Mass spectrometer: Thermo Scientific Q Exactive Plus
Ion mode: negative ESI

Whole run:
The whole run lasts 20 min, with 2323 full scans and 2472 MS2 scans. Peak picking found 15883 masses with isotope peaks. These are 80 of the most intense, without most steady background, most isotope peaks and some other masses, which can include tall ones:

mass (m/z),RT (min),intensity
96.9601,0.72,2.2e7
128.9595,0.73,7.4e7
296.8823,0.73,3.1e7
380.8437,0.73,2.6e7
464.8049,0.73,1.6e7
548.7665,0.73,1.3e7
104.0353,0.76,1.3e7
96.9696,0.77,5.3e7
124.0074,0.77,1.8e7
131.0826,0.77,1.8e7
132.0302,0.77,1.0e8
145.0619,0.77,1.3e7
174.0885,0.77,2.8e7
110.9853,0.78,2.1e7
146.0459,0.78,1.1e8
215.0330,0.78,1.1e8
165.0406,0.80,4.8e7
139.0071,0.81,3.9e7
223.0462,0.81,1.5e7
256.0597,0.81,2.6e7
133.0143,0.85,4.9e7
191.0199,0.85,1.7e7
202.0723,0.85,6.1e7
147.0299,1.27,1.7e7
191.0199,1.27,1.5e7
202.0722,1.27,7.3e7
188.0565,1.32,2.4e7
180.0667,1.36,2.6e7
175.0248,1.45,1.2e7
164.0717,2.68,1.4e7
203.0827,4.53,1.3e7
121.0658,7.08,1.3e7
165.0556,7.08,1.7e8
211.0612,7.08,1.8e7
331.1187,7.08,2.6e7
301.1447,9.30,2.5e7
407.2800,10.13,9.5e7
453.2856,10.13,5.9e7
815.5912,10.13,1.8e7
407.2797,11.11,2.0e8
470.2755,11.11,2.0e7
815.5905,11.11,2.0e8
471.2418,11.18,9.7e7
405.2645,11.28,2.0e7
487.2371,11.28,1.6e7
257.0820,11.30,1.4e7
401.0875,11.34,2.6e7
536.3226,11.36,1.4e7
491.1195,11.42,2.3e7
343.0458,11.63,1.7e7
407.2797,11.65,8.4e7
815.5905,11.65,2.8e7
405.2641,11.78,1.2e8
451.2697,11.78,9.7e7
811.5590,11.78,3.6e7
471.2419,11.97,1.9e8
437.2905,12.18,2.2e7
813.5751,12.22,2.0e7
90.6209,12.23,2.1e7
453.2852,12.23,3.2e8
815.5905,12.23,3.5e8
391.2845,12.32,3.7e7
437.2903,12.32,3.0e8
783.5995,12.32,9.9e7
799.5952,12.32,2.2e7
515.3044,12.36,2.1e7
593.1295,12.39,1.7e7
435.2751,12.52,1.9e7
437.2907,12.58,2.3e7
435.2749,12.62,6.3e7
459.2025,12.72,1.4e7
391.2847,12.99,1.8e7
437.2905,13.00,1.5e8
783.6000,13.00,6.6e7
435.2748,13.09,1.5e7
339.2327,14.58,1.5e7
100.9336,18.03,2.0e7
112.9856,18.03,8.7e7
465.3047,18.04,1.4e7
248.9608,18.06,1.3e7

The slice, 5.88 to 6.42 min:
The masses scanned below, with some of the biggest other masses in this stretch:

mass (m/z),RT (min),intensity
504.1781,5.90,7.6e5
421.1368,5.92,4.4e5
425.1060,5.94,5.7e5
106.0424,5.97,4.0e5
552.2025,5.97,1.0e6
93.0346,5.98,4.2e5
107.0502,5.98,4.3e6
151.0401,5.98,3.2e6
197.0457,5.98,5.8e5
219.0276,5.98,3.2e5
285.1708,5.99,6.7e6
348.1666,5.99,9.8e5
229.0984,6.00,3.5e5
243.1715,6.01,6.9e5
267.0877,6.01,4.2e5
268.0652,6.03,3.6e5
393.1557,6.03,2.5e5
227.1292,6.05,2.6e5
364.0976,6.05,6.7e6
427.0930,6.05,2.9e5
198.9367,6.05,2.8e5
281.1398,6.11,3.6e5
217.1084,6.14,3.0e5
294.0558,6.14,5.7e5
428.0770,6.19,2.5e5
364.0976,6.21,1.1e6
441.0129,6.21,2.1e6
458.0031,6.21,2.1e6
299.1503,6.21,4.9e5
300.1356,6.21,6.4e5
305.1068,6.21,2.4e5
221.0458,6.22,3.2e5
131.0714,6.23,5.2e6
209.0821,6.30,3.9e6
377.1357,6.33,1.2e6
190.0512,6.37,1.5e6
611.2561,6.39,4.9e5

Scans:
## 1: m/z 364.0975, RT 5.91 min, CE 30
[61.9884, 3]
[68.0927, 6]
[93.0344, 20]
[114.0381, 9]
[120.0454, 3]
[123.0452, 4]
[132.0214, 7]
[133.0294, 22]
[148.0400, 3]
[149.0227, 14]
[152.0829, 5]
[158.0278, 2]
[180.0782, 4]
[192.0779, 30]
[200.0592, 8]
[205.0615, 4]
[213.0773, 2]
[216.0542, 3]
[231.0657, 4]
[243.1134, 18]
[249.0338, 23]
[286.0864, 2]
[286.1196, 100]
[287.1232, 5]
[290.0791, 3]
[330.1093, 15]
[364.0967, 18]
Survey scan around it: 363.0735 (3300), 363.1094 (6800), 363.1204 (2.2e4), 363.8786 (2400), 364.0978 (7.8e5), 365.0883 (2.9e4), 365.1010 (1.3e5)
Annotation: C16H18N3O5S-; most likely C16H19N3O5S as [M-H]-. No structure assigned.
Structure candidates for C16H19N3O5S [M-H]-, most likely first: Amoxicillin, CC1(C)SC2C(NC(=O)C(N)c3ccc(O)cc3)C(=O)N2C1C(=O)O: 29% | amoxicillin diketopiperazine, CC1(C)SC(C2NC(=O)C(c3ccc(O)cc3)NC2=O)NC1C(=O)O: 20% | other: 51%
Assigned peaks: 93.0344 C6H5O- | 114.0381 C5H8NS- | 123.0452 C7H7O2- | 133.0294 C8H5O2- | 152.0829 C7H10N3O- | 180.0782 C8H10N3O2- | 192.0779 C9H10N3O2- | 205.0615 C10H9N2O3- | 231.0657 C13H11O4- | 243.1134 C14H15N2O2- | 249.0338 C11H9N2O3S- | 286.1196 C15H16N3O3- (CH2O2S lost) | 330.1093 C16H16N3O5- (H2S lost) | 364.0967 C16H18N3O5S- (precursor)

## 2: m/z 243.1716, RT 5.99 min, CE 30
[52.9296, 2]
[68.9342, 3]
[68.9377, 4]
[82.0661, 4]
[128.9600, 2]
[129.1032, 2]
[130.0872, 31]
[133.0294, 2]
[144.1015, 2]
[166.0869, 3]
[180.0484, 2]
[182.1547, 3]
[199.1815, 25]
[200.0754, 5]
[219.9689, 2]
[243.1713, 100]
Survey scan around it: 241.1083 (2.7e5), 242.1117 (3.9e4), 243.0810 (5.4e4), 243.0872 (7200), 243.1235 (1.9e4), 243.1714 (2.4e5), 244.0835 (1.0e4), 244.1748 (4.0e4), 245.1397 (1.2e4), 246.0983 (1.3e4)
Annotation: C12H23N2O3-; most likely C12H24N2O3 as [M-H]-. No structure assigned. Likely class: Carboxylic acids and derivatives.
Structure candidates for C12H24N2O3 [M-H]-, most likely first: H-Leu-Ile-OH, CCC(C)C(NC(=O)C(N)CC(C)C)C(=O)O: 7% | Leucylleucine, CC(C)CC(N)C(=O)NC(CC(C)C)C(=O)O: 4% | other: 89%
Assigned peaks: 82.0661 C5H8N- | 129.1032 C6H13N2O- | 130.0872 C6H12NO2- | 133.0294 C8H5O2- | 166.0869 C9H12NO2- | 182.1547 C11H20NO- (CH3NO2 lost) | 199.1815 C11H23N2O- (CO2 lost) | 243.1713 C12H23N2O3- (precursor)

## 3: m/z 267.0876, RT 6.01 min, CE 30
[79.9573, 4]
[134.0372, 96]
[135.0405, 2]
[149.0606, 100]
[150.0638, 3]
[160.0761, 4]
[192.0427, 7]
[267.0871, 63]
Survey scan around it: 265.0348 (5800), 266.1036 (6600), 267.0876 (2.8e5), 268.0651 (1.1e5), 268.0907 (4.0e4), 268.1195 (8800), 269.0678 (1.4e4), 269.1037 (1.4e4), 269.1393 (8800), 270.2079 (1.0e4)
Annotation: [M-H]- of C13H16O6; best candidate, uncertain: COc1cc(C=CC(=O)O)ccc1OCC(O)CO.
Structure candidates for C13H16O6 [M-H]-, most likely first: COc1cc(C=CC(=O)O)ccc1OCC(O)CO: 68% | 1-feruloyl-glycerol, COc1cc(C=CC(=O)OCC(O)CO)ccc1O: 3% | other: 29%
Assigned peaks: 134.0372 C8H6O2-• | 149.0606 C9H9O2- | 267.0871 C13H15O6- (precursor)

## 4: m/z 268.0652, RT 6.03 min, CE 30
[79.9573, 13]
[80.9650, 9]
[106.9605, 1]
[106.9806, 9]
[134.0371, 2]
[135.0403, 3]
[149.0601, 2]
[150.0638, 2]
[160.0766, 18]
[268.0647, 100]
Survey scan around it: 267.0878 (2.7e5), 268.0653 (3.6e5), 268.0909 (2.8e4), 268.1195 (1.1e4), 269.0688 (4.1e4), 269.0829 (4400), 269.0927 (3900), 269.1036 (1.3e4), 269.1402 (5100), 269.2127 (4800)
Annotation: Best ion formula, uncertain: C12H14NO4S-.
Assigned peaks: 80.9650 HO3S- | 106.9806 C2H3O3S- | 149.0601 C9H9O2- | 160.0766 C10H10NO- | 268.0647 C12H14NO4S- (precursor)

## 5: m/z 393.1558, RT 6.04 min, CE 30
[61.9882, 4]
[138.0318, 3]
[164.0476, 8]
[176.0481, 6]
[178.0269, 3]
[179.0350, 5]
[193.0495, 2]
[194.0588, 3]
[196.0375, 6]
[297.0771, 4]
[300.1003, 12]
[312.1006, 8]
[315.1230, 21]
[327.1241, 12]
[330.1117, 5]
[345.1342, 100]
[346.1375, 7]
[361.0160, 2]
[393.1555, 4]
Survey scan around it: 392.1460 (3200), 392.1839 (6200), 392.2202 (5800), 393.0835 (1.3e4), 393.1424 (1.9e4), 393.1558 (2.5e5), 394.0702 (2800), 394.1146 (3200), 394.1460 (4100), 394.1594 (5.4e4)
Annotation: C20H25O8-; most likely C20H26O8 as [M-H]-. No structure assigned.
Assigned peaks: 179.0350 C9H7O4- | 297.0771 C17H13O5- | 300.1003 C17H16O5-• | 315.1230 C18H19O5- (C2H6O3 lost) | 327.1241 C19H19O5- | 345.1342 C19H21O6- (CH4O2 lost) | 393.1555 C20H25O8- (precursor)

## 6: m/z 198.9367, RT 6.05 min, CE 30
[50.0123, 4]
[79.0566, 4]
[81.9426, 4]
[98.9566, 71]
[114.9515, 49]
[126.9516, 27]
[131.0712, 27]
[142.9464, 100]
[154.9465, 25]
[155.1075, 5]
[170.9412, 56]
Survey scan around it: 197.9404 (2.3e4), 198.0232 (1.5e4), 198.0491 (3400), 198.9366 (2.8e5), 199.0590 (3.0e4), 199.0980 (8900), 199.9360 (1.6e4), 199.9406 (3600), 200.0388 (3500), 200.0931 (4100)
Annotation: Likely inorganic or metal-containing ion.

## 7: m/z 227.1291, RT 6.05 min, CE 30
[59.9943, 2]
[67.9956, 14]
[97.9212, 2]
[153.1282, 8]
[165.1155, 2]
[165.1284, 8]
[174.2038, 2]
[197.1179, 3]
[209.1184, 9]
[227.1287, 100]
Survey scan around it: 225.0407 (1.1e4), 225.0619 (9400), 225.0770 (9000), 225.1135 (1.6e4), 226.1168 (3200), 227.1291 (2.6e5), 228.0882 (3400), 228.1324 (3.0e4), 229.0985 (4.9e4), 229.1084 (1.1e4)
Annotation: Best ion formula, uncertain: C12H19O4-.
Structure candidates for C12H20O4 [M-H]-, most likely first: 11,12-dioxododecanoic acid, O=CC(=O)CCCCCCCCCC(=O)O: 11% | other: 89%
Assigned peaks: 153.1282 C10H17O- (C2H2O3 lost) | 165.1284 C11H17O- (CH2O3 lost) | 197.1179 C11H17O3- (CH2O lost) | 209.1184 C12H17O3- (H2O lost) | 227.1287 C12H19O4- (precursor)

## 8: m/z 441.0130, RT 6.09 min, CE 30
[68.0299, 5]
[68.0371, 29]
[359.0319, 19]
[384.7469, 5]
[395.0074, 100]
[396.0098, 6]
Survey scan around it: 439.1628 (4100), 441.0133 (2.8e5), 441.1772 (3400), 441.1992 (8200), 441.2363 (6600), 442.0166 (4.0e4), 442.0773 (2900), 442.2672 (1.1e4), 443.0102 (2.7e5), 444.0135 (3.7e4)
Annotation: The ion is C13H20Cl3O10-.
Assigned peaks: 395.0074 C12H18Cl3O8- (CH2O2 lost)

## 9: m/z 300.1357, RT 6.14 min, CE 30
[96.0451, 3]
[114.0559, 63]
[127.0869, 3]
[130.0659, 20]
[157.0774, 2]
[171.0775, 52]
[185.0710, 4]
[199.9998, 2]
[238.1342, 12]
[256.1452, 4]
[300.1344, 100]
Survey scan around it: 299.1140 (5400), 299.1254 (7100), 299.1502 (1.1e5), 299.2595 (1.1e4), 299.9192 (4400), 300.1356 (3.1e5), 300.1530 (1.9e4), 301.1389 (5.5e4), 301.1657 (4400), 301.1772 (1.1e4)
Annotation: [M-H]- of C16H19N3O3; probably trp-pro, NC(Cc1c[nH]c2ccccc12)C(=O)N1CCCC1C(=O)O or a near isomer. Likely class: Carboxylic acids and derivatives.
Assigned peaks: 96.0451 C5H6NO- | 114.0559 C5H8NO2- | 127.0869 C6H11N2O- | 130.0659 C9H8N- | 171.0775 C7H11N2O3- | 185.0710 C11H9N2O- | 238.1342 C15H16N3- (CH2O3 lost) | 256.1452 C15H18N3O- (CO2 lost) | 300.1344 C16H18N3O3- (precursor)

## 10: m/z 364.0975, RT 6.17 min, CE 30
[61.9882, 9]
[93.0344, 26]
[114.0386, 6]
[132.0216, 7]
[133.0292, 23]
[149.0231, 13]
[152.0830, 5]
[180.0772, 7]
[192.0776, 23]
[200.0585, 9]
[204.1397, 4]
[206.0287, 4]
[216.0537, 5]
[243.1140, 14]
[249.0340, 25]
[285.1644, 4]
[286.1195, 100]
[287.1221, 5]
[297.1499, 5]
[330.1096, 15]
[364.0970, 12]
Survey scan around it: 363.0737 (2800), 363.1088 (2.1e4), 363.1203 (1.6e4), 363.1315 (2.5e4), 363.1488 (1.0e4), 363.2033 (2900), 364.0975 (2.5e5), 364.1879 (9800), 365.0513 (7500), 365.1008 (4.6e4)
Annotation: C16H18N3O5S-; most likely C16H19N3O5S as [M-H]-. No structure assigned.
Structure candidates for C16H19N3O5S [M-H]-, most likely first: Amoxicillin, CC1(C)SC2C(NC(=O)C(N)c3ccc(O)cc3)C(=O)N2C1C(=O)O: 29% | amoxicillin diketopiperazine, CC1(C)SC(C2NC(=O)C(c3ccc(O)cc3)NC2=O)NC1C(=O)O: 20% | other: 51%
Assigned peaks: 93.0344 C6H5O- | 114.0386 C5H8NS- | 133.0292 C8H5O2- | 152.0830 C7H10N3O- | 180.0772 C8H10N3O2- | 192.0776 C9H10N3O2- | 206.0287 C10H8NO2S- | 243.1140 C14H15N2O2- | 249.0340 C11H9N2O3S- | 286.1195 C15H16N3O3- (CH2O2S lost) | 330.1096 C16H16N3O5- (H2S lost) | 364.0970 C16H18N3O5S- (precursor)

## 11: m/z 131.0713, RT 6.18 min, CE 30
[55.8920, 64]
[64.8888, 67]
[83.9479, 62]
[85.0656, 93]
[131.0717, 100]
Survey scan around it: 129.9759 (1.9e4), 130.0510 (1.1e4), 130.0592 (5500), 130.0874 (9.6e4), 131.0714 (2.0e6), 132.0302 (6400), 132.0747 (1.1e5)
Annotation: The ion is C6H11O3-. Much of the strong signal is not assigned to this ion.

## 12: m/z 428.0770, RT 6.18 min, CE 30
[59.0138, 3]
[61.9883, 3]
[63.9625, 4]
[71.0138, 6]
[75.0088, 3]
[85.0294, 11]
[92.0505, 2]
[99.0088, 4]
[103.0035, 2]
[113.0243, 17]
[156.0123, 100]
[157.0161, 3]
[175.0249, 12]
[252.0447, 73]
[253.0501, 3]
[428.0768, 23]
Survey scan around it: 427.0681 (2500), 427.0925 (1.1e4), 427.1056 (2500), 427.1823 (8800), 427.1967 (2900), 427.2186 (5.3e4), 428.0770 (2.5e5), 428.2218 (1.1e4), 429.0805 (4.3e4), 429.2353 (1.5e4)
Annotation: [M-H]- of C16H19N3O9S; best candidate, uncertain: Cc1cc(N(C2OC(C(=O)O)C(O)C(O)C2O)S(=O)(=O)c2ccc(N)cc2)no1. Likely class: Organooxygen compounds.
Structure candidates for C16H19N3O9S [M-H]-, most likely first: Cc1cc(N(C2OC(C(=O)O)C(O)C(O)C2O)S(=O)(=O)c2ccc(N)cc2)no1: 64% | other: 36%
Assigned peaks: 71.0138 C3H3O2- | 85.0294 C4H5O2- | 99.0088 C4H3O3- | 113.0243 C5H5O3- | 156.0123 C6H6NO2S- | 175.0249 C6H7O6- | 252.0447 C10H10N3O3S- | 428.0768 C16H18N3O9S- (precursor)

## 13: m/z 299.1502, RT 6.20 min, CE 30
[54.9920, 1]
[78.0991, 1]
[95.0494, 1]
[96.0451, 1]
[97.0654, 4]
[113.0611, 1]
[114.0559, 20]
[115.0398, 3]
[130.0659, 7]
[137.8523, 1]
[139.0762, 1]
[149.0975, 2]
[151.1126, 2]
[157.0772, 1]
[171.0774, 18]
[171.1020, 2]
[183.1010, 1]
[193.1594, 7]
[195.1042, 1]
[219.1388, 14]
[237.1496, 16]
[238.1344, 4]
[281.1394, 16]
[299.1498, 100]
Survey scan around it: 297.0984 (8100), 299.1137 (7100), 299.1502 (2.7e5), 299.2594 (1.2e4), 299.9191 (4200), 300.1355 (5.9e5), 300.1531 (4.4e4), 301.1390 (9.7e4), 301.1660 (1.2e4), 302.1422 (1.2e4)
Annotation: C15H23O6-; most likely C15H24O6 as [M-H]-. No structure assigned.
Assigned peaks: 95.0494 C6H7O- | 97.0654 C6H9O- | 113.0611 C6H9O2- | 115.0398 C5H7O3- | 139.0762 C8H11O2- | 149.0975 C10H13O- | 151.1126 C10H15O- | 171.1020 C9H15O3- | 193.1594 C13H21O- | 219.1388 C14H19O2- (CH4O4 lost) | 237.1496 C14H21O3- (CH2O3 lost) | 281.1394 C15H21O5- (H2O lost) | 299.1498 C15H23O6- (precursor)

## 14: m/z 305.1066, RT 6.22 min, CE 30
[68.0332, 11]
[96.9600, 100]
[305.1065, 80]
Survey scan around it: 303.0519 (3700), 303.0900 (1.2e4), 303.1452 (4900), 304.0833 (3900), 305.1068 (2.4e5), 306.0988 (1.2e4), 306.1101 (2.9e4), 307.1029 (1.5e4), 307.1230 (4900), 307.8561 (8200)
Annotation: C13H21O6S-; most likely C13H22O6S as [M-H]-. No structure assigned.
Assigned peaks: 96.9600 HO4S- | 305.1065 C13H21O6S- (precursor)

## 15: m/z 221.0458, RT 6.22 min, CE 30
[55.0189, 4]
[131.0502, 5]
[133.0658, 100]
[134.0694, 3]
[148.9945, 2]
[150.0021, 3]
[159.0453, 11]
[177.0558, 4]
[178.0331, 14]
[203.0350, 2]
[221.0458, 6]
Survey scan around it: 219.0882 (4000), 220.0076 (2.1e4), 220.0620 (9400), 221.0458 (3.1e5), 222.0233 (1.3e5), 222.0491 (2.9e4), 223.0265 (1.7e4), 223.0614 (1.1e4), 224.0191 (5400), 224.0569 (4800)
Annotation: [M-H]- of C11H10O5, probably 2-Succinylbenzoate, O=C(O)CCC(=O)c1ccccc1C(=O)O. Likely class: Organooxygen compounds.
Structure candidates for C11H10O5 [M-H]-, most likely first: 2-Succinylbenzoate, O=C(O)CCC(=O)c1ccccc1C(=O)O: 73% | other: 27%
Assigned peaks: 131.0502 C9H7O- (C2H2O4 lost) | 133.0658 C9H9O- (C2O4 lost) | 159.0453 C10H7O2- (CH2O3 lost) | 177.0558 C10H9O3- (CO2 lost) | 221.0458 C11H9O5- (precursor)

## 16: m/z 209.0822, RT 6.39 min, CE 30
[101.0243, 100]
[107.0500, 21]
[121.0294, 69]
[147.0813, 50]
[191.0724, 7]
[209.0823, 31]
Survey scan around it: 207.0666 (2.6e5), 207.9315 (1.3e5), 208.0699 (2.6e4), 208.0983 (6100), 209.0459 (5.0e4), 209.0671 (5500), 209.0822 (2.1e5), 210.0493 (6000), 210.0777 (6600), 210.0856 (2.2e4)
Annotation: The ion is C11H13O4-.
Assigned peaks: 101.0243 C4H5O3- | 107.0500 C7H7O- | 121.0294 C7H5O2- (C4H8O2 lost) | 147.0813 C10H11O- (CH2O3 lost) | 209.0823 C11H13O4- (precursor)

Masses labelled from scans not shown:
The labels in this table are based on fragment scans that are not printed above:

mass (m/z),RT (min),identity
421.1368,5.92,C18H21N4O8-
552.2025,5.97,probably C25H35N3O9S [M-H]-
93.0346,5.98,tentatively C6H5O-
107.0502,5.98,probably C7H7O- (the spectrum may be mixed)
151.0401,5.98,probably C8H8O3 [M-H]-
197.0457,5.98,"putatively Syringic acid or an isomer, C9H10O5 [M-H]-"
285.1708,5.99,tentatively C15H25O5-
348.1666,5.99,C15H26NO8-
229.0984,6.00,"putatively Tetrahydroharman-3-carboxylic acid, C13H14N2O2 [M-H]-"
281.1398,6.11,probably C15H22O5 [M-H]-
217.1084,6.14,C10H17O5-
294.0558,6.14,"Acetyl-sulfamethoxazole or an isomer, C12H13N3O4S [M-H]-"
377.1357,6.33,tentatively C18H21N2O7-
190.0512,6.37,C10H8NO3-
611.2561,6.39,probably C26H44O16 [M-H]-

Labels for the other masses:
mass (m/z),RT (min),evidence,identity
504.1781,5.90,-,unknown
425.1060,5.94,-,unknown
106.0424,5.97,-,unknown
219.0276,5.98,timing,probably [M+Na-2H]- of the molecule that gives 197.0457 (putatively Syringic acid or an isomer)
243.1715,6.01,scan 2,probably C12H24N2O3 [M-H]-
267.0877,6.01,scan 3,"tentatively COc1cc(C=CC(=O)O)ccc1OCC(O)CO, C13H16O6 [M-H]-"
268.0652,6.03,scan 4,tentatively C12H14NO4S-
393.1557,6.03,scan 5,probably C20H26O8 [M-H]-
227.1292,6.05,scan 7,tentatively C12H19O4-
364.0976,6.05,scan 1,probably C16H19N3O5S [M-H]-
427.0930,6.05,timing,probably [M+NO3]- of the molecule that gives 364.0976 (C16H19N3O5S)
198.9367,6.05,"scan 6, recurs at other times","probably an inorganic or metal-containing ion (perhaps background, or a peak's tail)"
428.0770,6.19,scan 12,"tentatively Cc1cc(N(C2OC(C(=O)O)C(O)C(O)C2O)S(=O)(=O)c2ccc(N)cc2)no1, C16H19N3O9S [M-H]-"
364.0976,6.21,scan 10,probably C16H19N3O5S [M-H]-
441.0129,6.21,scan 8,C13H20Cl3O10-
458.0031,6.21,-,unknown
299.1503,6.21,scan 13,probably C15H24O6 [M-H]-
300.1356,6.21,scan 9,"likely trp-pro or an isomer, C16H19N3O3 [M-H]-"
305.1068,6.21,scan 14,probably C13H22O6S [M-H]-
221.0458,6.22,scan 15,"likely 2-Succinylbenzoate, C11H10O5 [M-H]-"
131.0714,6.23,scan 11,probably C6H11O3- (the spectrum may be mixed)
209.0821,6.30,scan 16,C11H13O4-

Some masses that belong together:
- At 5.98 min, 2 masses probably come from one molecule, putatively Syringic acid or an isomer (C9H10O5): 197.0457 [M-H]- and 219.0276 [M+Na-2H]-.
- At 6.05 min, 2 masses probably come from one molecule, C16H19N3O5S: 364.0976 [M-H]- and 427.0930 [M+NO3]-.